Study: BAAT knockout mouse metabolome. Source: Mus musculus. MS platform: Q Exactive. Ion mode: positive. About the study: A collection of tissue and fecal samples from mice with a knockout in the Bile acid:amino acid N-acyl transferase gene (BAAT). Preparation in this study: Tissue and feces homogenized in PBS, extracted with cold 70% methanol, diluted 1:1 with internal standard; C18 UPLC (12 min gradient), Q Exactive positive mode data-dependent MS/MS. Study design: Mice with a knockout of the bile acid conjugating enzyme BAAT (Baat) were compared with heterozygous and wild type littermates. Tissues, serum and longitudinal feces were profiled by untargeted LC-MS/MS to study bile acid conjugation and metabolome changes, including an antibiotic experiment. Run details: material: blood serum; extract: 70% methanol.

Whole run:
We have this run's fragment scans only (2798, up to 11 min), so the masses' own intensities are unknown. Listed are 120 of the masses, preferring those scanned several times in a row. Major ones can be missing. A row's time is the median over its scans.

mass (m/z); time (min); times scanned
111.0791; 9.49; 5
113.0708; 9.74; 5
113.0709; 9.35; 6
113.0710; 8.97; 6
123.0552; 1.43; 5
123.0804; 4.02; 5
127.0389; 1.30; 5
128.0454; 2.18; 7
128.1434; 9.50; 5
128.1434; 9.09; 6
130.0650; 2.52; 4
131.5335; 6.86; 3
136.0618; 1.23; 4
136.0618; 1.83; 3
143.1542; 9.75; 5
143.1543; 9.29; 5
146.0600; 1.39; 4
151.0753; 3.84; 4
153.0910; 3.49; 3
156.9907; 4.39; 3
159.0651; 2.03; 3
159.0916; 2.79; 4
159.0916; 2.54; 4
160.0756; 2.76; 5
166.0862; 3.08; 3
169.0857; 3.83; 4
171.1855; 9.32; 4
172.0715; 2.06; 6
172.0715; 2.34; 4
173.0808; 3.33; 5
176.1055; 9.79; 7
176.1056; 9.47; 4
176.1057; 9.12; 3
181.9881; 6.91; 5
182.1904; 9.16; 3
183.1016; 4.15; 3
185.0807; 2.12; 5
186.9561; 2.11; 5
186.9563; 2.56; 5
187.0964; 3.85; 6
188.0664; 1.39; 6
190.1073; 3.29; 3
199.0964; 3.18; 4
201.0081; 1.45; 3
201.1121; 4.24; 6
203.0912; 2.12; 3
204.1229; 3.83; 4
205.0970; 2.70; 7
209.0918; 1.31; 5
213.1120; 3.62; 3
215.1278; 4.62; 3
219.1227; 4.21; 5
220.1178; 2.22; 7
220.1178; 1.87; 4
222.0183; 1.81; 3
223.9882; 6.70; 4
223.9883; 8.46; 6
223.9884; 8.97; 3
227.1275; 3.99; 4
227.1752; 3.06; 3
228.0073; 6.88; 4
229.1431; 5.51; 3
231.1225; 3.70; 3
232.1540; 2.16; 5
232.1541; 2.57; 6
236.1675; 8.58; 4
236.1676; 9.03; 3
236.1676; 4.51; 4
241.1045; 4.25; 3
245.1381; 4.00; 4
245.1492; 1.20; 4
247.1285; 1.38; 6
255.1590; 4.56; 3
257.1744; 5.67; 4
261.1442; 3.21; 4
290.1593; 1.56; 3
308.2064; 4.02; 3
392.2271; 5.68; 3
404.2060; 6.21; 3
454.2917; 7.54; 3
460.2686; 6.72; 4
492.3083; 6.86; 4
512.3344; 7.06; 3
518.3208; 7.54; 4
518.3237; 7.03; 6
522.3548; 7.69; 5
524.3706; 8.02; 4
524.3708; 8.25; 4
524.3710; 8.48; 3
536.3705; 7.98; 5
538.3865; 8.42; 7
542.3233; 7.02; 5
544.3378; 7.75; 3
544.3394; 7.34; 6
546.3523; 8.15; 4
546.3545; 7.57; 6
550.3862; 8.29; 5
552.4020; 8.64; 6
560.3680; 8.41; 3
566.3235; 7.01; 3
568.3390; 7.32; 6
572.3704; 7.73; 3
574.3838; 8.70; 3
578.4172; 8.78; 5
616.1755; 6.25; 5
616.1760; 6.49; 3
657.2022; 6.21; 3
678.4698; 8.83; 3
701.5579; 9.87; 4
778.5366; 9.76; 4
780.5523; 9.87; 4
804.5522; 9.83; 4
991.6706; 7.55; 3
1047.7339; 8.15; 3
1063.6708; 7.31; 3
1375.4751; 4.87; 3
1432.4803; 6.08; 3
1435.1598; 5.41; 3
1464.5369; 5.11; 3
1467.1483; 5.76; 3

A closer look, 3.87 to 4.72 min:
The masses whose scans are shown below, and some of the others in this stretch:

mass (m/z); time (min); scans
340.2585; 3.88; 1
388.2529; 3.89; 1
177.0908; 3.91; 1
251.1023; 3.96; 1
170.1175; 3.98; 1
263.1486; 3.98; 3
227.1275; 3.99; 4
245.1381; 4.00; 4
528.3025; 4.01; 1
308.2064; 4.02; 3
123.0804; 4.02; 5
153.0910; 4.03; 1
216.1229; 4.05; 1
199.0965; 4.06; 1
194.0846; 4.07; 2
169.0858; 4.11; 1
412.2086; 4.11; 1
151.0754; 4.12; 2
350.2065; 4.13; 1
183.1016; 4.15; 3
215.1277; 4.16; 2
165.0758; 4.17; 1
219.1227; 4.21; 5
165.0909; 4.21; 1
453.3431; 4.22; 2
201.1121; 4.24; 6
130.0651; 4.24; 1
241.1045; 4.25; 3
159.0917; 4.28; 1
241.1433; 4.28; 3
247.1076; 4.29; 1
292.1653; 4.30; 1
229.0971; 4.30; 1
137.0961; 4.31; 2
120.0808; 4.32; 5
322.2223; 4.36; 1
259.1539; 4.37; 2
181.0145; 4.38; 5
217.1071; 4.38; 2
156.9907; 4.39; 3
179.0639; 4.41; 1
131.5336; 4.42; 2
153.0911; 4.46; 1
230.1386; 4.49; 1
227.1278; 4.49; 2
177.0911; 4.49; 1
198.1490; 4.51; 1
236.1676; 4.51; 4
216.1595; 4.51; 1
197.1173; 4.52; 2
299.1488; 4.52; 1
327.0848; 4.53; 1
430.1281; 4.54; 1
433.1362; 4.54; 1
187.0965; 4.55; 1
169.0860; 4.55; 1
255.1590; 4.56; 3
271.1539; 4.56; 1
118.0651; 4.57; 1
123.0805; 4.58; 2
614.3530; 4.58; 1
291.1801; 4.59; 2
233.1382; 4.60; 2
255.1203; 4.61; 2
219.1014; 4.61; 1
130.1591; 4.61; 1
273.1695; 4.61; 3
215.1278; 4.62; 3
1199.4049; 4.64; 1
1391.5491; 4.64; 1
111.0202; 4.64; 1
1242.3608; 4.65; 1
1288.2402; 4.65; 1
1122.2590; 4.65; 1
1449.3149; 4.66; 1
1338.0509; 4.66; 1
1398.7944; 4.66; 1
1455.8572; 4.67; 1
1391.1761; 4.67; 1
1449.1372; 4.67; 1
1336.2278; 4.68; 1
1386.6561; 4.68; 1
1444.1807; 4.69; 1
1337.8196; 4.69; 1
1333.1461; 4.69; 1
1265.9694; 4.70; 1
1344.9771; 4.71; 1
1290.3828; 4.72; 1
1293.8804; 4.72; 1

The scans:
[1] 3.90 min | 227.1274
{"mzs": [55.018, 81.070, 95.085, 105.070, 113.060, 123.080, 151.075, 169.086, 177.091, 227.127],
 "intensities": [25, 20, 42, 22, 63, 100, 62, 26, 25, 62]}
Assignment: The ion is C12H19O4+.
Fragment ions:
55.018 C3H3O+
81.070 C6H9+
95.085 C7H11+
105.070 C8H9+
113.060 C6H9O2+
123.080 C8H11O+
151.075 C9H11O2+ (loss of C3H8O2)
169.086 C9H13O3+ (loss of C3H6O)
177.091 C11H13O2+
227.127 C12H19O4+ (precursor)

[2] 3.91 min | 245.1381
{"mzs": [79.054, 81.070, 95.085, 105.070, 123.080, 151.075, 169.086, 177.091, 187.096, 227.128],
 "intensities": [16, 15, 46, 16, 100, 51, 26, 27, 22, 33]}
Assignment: The ion is C12H21O5+.
Fragment ions:
79.054 C6H7+
81.070 C6H9+
95.085 C7H11+
105.070 C8H9+
123.080 C8H11O+
151.075 C9H11O2+
169.086 C9H13O3+ (loss of C3H8O2)
177.091 C11H13O2+
187.096 C9H15O4+ (loss of C3H6O)
227.128 C12H19O4+ (loss of H2O)

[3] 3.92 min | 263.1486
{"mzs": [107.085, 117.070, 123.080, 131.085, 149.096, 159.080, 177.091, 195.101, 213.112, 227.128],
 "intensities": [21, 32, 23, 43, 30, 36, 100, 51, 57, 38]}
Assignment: C12H23O6+; most likely C12H22O6 as [M+H]+. No structure assigned.
Fragment ions:
107.085 C8H11+
117.070 C9H9+
123.080 C8H11O+
131.085 C10H11+
149.096 C10H13O+
159.080 C11H11O+
177.091 C11H13O2+
195.101 C11H15O3+
213.112 C11H17O4+
227.128 C12H19O4+ (loss of 2 H2O)

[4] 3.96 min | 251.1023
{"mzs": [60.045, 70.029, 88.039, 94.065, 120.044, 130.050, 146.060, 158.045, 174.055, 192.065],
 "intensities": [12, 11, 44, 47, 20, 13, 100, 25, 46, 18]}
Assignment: Level 2: C12H14N2O4 | [M+H]+ | C(=O)(O)C(CC(=O)c1ccccc1N)NC(C)=O No standard was run, so an isomer is possible.
Fragment ions:
60.045 C2H6NO+
70.029 C3H4NO+
88.039 C3H6NO2+
94.065 C6H8N+ (*c1ccccc1N)
120.044 C7H6NO+ (*C(=O)c1ccccc1N)
130.050 C5H8NO3+ (*CC(NC(C)=O)C(=O)O)
146.060 C9H8NO+
158.045 C6H8NO4+ (*C(=O)CC(NC(C)=O)C(=O)O)
174.055 C10H8NO2+ (loss of C2H7NO2)
192.065 C10H10NO3+ (*C(CC(=O)c1ccccc1N)C(=O)O)

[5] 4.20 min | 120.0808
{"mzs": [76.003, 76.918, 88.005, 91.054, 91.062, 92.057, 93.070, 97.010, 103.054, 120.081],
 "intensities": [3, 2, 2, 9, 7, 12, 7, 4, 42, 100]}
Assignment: The ion is C8H10N+. This scan alone may not settle the call.
Fragment ions:
91.054 C7H7+ (loss of CH3N)
93.070 C7H9+ (loss of HCN)
103.054 C8H7+ (loss of NH3)
120.081 C8H10N+ (precursor)

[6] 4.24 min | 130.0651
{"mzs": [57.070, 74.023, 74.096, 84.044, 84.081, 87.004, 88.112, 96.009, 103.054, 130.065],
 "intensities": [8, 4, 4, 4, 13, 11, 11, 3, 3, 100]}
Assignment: The ion is C9H8N+. This scan alone may not settle the call.

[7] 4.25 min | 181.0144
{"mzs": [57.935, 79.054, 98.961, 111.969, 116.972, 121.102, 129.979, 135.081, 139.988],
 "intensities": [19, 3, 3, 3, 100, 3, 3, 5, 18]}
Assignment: Reads as inorganic or metal-containing ion.

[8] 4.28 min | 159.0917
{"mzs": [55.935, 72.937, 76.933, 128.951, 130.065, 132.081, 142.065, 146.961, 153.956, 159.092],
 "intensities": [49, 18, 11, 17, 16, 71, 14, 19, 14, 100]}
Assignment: Best ion formula, uncertain: C10H11N2+.

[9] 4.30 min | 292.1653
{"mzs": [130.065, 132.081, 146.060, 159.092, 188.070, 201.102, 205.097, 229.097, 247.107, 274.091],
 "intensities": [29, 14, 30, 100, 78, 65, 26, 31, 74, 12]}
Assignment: C15H22N3O3+; most likely C15H18N2O3 as [M+NH4]+. No structure assigned. Class: Carboxylic acids and derivatives.
Possible structures for C15H18N2O3 [M+NH4]+ (probability):
3-(1H-indol-3-yl)-2-(2-methylpropanamido)propanoic acid, CC(C)C(=O)NC(Cc1c[nH]c2ccccc12)C(=O)O 13%
ethyl (2S)-2-acetamido-3-(1H-indol-3-yl)propanoate, CCOC(=O)C(Cc1c[nH]c2ccccc12)NC(C)=O 7%
C4:0 N-Acyl Tryptophan, CCCC(=O)NC(Cc1c[nH]c2ccccc12)C(=O)O (in silico) 6%
other 74%
Fragment ions:
130.065 C9H8N+
132.081 C9H10N+
146.060 C9H8NO+
159.092 C10H11N2+
188.070 C11H10NO2+
201.102 C12H13N2O+ (loss of C3H9NO2)
205.097 C11H13N2O2+ (loss of C4H9NO)
229.097 C13H13N2O2+
247.107 C13H15N2O3+ (loss of C2H7N)

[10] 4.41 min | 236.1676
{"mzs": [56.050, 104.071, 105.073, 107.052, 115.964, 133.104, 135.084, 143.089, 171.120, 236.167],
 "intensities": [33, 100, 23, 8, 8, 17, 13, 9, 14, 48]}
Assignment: Candidate ion formulas, none certain: C11H26NO2S+, score 0.85. The first would be C11H25NO2S as [M+H]+. Assuming C11H26NO2S+: assigned ions: 171.120 C10H19S+, 143.089 C8H15S+, 135.084 C6H15OS+, 133.104 C7H17S+, 107.052 C4H11OS+, 104.071 C4H10NO2+, 56.050 C3H6N+.

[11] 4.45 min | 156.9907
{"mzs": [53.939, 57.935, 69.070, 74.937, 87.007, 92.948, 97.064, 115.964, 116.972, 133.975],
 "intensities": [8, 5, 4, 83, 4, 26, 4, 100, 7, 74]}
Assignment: Reads as inorganic or metal-containing ion.

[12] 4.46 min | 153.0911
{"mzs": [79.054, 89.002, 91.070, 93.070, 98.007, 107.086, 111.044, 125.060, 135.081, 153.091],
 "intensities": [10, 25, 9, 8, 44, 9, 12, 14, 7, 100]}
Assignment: The ion is C9H13O2+.

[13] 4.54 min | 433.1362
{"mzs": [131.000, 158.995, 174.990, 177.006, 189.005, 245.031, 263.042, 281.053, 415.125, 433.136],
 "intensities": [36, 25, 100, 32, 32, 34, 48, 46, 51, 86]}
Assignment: Best ion formula, uncertain: C22H22N2NaO6+. This ion alone may not settle the call.
Fragment ions:
263.042 C13H8N2NaO3+
281.053 C13H10N2NaO4+
415.125 C22H20N2NaO5+ (loss of H2O)
433.136 C22H22N2NaO6+ (precursor)

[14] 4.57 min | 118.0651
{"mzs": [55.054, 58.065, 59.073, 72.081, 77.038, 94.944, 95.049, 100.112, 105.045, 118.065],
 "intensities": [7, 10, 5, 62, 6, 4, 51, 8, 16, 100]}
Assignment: The ion is C8H8N+.

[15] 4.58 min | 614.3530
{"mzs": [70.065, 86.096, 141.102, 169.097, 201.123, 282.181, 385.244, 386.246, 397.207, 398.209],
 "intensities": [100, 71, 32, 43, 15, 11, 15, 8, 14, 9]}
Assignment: Small ions: 169.097 C8H13N2O2+, 141.102 C7H13N2O+, 86.096 C5H12N+, 70.065 C4H8N+.

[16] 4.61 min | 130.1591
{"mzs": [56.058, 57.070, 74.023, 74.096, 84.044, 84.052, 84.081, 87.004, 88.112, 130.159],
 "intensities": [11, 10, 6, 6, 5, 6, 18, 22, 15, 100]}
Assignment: The ion is C8H20N+.

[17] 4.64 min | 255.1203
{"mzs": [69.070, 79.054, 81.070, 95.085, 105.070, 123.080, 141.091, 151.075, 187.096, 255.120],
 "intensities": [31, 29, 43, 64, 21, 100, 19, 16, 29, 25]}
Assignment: Tentatively 8-(3-hydroxypropoxy)-8-oxooctanoic acid, O=C(O)CCCCCCC(=O)OCCCO or a related isomer (C11H20O5, [M+Na]+). This ion alone may not settle the call.
Fragment ions:
69.070 C5H9+
79.054 C6H7+
81.070 C6H9+
95.085 C7H11+
105.070 C8H9+
123.080 C8H11O+
141.091 C8H13O2+
151.075 C9H11O2+
187.096 C9H15O4+ (loss of C2H5NaO)
255.120 C11H20NaO5+ (precursor)

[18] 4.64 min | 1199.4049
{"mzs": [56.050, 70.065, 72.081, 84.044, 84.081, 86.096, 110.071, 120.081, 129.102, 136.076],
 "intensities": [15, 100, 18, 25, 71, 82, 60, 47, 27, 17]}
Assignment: Small ions: 136.076 C8H10NO+, 129.102 C6H13N2O+, 120.081 C8H10N+, 110.071 C5H8N3+, 86.096 C5H12N+, 84.081 C5H10N+, 84.044 C4H6NO+, 72.081 C4H10N+, 70.065 C4H8N+, 56.050 C3H6N+.

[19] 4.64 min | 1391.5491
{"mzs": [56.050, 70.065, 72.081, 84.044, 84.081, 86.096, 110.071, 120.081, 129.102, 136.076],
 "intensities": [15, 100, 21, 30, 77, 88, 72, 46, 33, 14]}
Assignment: Small ions: 136.076 C8H10NO+, 129.102 C6H13N2O+, 120.081 C8H10N+, 110.071 C5H8N3+, 86.096 C5H12N+, 84.081 C5H10N+, 84.044 C4H6NO+, 72.081 C4H10N+, 70.065 C4H8N+, 56.050 C3H6N+.

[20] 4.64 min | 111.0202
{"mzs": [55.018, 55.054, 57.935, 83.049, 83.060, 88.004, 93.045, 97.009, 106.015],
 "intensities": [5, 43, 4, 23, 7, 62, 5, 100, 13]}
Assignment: Unassigned.

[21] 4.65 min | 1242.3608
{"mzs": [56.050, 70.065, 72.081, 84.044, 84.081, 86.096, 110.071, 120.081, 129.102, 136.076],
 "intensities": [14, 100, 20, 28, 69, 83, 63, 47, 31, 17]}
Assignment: Small ions: 136.076 C8H10NO+, 129.102 C6H13N2O+, 120.081 C8H10N+, 110.071 C5H8N3+, 86.096 C5H12N+, 84.081 C5H10N+, 84.044 C4H6NO+, 72.081 C4H10N+, 70.065 C4H8N+, 56.050 C3H6N+.

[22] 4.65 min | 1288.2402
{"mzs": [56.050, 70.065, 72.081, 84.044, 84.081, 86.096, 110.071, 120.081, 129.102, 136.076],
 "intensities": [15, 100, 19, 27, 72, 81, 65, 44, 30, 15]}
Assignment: Small ions: 136.076 C8H10NO+, 129.102 C6H13N2O+, 120.081 C8H10N+, 110.071 C5H8N3+, 86.096 C5H12N+, 84.081 C5H10N+, 84.044 C4H6NO+, 72.081 C4H10N+, 70.065 C4H8N+, 56.050 C3H6N+.

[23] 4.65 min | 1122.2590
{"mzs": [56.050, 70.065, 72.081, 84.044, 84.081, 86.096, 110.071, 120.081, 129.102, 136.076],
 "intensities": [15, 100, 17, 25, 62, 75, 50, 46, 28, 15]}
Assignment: Small ions: 136.076 C8H10NO+, 129.102 C6H13N2O+, 120.081 C8H10N+, 110.071 C5H8N3+, 86.096 C5H12N+, 84.081 C5H10N+, 84.044 C4H6NO+, 72.081 C4H10N+, 70.065 C4H8N+, 56.050 C3H6N+.

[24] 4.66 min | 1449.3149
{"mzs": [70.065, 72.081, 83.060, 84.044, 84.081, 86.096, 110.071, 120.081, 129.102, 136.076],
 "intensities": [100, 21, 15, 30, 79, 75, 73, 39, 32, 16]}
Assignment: Small ions: 136.076 C8H10NO+, 129.102 C6H13N2O+, 120.081 C8H10N+, 110.071 C5H8N3+, 86.096 C5H12N+, 84.081 C5H10N+, 84.044 C4H6NO+, 83.060 C4H7N2+, 72.081 C4H10N+, 70.065 C4H8N+.

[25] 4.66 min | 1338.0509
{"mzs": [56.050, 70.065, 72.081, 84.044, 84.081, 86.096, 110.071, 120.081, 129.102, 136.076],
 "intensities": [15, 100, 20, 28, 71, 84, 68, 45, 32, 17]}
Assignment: Small ions: 136.076 C8H10NO+, 129.102 C6H13N2O+, 120.081 C8H10N+, 110.071 C5H8N3+, 86.096 C5H12N+, 84.081 C5H10N+, 84.044 C4H6NO+, 72.081 C4H10N+, 70.065 C4H8N+, 56.050 C3H6N+.

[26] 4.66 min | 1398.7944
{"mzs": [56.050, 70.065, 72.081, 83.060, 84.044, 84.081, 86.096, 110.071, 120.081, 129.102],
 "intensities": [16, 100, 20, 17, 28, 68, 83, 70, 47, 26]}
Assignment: Small ions: 129.102 C6H13N2O+, 120.081 C8H10N+, 110.071 C5H8N3+, 86.096 C5H12N+, 84.081 C5H10N+, 84.044 C4H6NO+, 83.060 C4H7N2+, 72.081 C4H10N+, 70.065 C4H8N+, 56.050 C3H6N+.

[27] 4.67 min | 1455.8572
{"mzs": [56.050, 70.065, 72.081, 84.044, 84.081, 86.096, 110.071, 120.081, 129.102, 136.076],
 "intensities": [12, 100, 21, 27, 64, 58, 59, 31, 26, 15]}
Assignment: Small ions: 136.076 C8H10NO+, 129.102 C6H13N2O+, 120.081 C8H10N+, 110.071 C5H8N3+, 86.096 C5H12N+, 84.081 C5H10N+, 84.044 C4H6NO+, 72.081 C4H10N+, 70.065 C4H8N+, 56.050 C3H6N+.

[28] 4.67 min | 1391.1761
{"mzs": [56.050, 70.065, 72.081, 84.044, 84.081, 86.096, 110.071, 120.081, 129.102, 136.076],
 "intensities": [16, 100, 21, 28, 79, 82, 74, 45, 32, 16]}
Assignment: Small ions: 136.076 C8H10NO+, 129.102 C6H13N2O+, 120.081 C8H10N+, 110.071 C5H8N3+, 86.096 C5H12N+, 84.081 C5H10N+, 84.044 C4H6NO+, 72.081 C4H10N+, 70.065 C4H8N+, 56.050 C3H6N+.

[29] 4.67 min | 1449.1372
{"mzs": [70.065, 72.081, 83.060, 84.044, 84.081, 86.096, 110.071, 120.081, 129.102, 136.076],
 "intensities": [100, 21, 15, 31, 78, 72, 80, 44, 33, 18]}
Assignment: Small ions: 136.076 C8H10NO+, 129.102 C6H13N2O+, 120.081 C8H10N+, 110.071 C5H8N3+, 86.096 C5H12N+, 84.081 C5H10N+, 84.044 C4H6NO+, 83.060 C4H7N2+, 72.081 C4H10N+, 70.065 C4H8N+.

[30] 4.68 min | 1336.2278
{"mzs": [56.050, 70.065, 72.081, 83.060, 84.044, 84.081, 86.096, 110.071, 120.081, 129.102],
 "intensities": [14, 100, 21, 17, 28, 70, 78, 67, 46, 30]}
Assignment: Small ions: 129.102 C6H13N2O+, 120.081 C8H10N+, 110.071 C5H8N3+, 86.096 C5H12N+, 84.081 C5H10N+, 84.044 C4H6NO+, 83.060 C4H7N2+, 72.081 C4H10N+, 70.065 C4H8N+, 56.050 C3H6N+.

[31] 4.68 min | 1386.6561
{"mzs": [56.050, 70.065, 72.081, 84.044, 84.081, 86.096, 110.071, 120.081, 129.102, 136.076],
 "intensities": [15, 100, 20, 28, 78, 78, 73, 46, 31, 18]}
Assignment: Small ions: 136.076 C8H10NO+, 129.102 C6H13N2O+, 120.081 C8H10N+, 110.071 C5H8N3+, 86.096 C5H12N+, 84.081 C5H10N+, 84.044 C4H6NO+, 72.081 C4H10N+, 70.065 C4H8N+, 56.050 C3H6N+.

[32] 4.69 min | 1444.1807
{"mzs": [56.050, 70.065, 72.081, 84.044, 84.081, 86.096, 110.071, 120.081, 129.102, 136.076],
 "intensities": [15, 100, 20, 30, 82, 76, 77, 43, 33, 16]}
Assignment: Small ions: 136.076 C8H10NO+, 129.102 C6H13N2O+, 120.081 C8H10N+, 110.071 C5H8N3+, 86.096 C5H12N+, 84.081 C5H10N+, 84.044 C4H6NO+, 72.081 C4H10N+, 70.065 C4H8N+, 56.050 C3H6N+.

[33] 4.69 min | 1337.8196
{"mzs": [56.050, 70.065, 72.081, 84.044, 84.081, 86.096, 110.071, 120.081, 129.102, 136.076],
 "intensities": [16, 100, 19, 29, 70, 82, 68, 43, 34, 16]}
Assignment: Small ions: 136.076 C8H10NO+, 129.102 C6H13N2O+, 120.081 C8H10N+, 110.071 C5H8N3+, 86.096 C5H12N+, 84.081 C5H10N+, 84.044 C4H6NO+, 72.081 C4H10N+, 70.065 C4H8N+, 56.050 C3H6N+.

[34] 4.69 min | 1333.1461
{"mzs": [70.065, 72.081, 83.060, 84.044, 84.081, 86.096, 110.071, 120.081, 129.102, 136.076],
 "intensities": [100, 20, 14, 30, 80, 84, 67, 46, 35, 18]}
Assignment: Small ions: 136.076 C8H10NO+, 129.102 C6H13N2O+, 120.081 C8H10N+, 110.071 C5H8N3+, 86.096 C5H12N+, 84.081 C5H10N+, 84.044 C4H6NO+, 83.060 C4H7N2+, 72.081 C4H10N+, 70.065 C4H8N+.

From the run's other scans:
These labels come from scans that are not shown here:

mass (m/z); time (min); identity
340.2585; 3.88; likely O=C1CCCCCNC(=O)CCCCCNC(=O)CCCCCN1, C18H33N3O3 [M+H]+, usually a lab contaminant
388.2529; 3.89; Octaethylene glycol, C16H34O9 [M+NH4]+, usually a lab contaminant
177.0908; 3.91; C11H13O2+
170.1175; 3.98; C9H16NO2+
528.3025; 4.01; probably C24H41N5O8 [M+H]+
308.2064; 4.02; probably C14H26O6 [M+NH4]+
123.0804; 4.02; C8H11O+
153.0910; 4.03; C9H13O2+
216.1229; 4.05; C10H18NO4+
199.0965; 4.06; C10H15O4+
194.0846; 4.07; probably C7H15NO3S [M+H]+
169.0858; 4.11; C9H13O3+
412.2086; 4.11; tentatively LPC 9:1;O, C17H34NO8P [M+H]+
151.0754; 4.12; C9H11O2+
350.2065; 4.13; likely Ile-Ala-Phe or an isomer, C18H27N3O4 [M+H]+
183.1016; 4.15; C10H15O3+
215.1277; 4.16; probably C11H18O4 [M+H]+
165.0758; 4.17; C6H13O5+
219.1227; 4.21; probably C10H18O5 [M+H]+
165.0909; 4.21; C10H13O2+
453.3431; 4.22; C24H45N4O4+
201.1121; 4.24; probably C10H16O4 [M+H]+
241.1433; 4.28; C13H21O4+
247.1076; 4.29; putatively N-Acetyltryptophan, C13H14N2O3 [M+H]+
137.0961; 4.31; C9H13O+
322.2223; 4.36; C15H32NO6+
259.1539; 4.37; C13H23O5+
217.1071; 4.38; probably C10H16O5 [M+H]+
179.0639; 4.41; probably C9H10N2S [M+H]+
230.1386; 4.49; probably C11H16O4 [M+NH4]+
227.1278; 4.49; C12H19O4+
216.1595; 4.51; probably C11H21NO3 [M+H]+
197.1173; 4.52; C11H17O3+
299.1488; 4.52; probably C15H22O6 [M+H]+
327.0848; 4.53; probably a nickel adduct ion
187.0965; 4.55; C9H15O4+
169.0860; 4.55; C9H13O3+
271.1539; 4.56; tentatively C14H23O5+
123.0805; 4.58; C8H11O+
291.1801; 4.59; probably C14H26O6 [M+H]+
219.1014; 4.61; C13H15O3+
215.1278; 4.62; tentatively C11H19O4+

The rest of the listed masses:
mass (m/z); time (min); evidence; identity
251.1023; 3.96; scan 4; putatively CC(=O)NC(CC(=O)c1ccccc1N)C(=O)O, C12H14N2O4 [M+H]+
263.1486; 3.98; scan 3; probably C12H22O6 [M+H]+
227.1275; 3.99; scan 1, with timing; probably [M+H-2H2O]+ of the molecule that gives 263.1486 (C12H22O6)
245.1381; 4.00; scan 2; C12H21O5+
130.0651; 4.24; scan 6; probably C9H8N+
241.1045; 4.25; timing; probably [M+Na]+ of the molecule that gives 219.1227 (C10H18O5)
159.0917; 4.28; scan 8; tentatively C10H11N2+
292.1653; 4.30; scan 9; probably C15H18N2O3 [M+NH4]+
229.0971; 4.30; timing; probably [M+H-H2O]+ of the molecule that gives 247.1076 (putatively N-Acetyltryptophan)
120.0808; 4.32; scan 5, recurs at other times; probably C8H10N+ (perhaps background, or a peak's tail)
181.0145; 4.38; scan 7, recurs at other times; probably an inorganic or metal-containing ion (perhaps background, or a peak's tail)
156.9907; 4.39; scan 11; probably an inorganic or metal-containing ion
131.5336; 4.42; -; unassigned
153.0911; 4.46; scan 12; probably C9H13O2+
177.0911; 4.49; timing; probably [M+H-2H2O]+ of the molecule that gives 230.1386 (C11H16O4)
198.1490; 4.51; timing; probably [M+H-H2O]+ of the molecule that gives 216.1595 (C11H21NO3)
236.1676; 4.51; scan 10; unassigned
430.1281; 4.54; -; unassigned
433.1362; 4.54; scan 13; tentatively C22H22N2NaO6+
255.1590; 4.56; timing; probably [M+H-2H2O]+ of the molecule that gives 291.1801 (C14H26O6)
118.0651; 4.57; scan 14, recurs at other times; probably C8H8N+ (perhaps background, or a peak's tail)
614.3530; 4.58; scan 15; unassigned
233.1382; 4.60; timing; probably [M+H]+ of the molecule that gives 255.1203 (tentatively 8-(3-hydroxypropoxy)-8-oxooctanoic acid or an isomer)
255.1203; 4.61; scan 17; tentatively 8-(3-hydroxypropoxy)-8-oxooctanoic acid or an isomer, C11H20O5 [M+Na]+
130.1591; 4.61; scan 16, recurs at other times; probably C8H20N+ (perhaps background, or a peak's tail)
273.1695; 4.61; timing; probably [M+H-H2O]+ of the molecule that gives 291.1801 (C14H26O6)
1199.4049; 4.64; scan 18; unassigned
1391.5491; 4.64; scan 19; unassigned
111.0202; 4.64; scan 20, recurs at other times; unassigned (perhaps background, or a peak's tail)
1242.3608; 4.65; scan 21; unassigned
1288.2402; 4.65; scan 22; unassigned
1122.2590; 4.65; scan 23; unassigned
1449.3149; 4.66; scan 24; unassigned
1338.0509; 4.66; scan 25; unassigned
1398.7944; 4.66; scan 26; unassigned
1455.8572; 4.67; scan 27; unassigned
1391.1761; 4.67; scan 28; unassigned
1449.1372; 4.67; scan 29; unassigned
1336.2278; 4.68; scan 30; unassigned
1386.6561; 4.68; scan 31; unassigned
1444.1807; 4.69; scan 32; unassigned
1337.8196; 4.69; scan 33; unassigned
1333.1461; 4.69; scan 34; unassigned
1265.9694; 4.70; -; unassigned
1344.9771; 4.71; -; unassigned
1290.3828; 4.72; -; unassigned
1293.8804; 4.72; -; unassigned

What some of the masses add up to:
- At 3.98 min, 2 masses probably come from one molecule, C12H22O6: 263.1486 [M+H]+ and 227.1275 [M+H-2H2O]+.
- At 4.21 min, 2 masses probably come from one molecule, C10H18O5: 219.1227 [M+H]+ and 241.1045 [M+Na]+.
- At 4.29 min, 2 masses probably come from one molecule, putatively N-Acetyltryptophan (C13H14N2O3): 247.1076 [M+H]+ and 229.0971 [M+H-H2O]+.
- At 4.49 min, 2 masses probably come from one molecule, C11H16O4: 230.1386 [M+NH4]+ and 177.0911 [M+H-2H2O]+.
- At 4.51 min, 2 masses probably come from one molecule, C11H21NO3: 216.1595 [M+H]+ and 198.1490 [M+H-H2O]+.
- At 4.59 min, 3 masses probably come from one molecule, C14H26O6: 291.1801 [M+H]+, 273.1695 [M+H-H2O]+ and 255.1590 [M+H-2H2O]+.
- At 4.61 min, 2 masses probably come from one molecule, tentatively 8-(3-hydroxypropoxy)-8-oxooctanoic acid or an isomer (C11H20O5): 255.1203 [M+Na]+ and 233.1382 [M+H]+.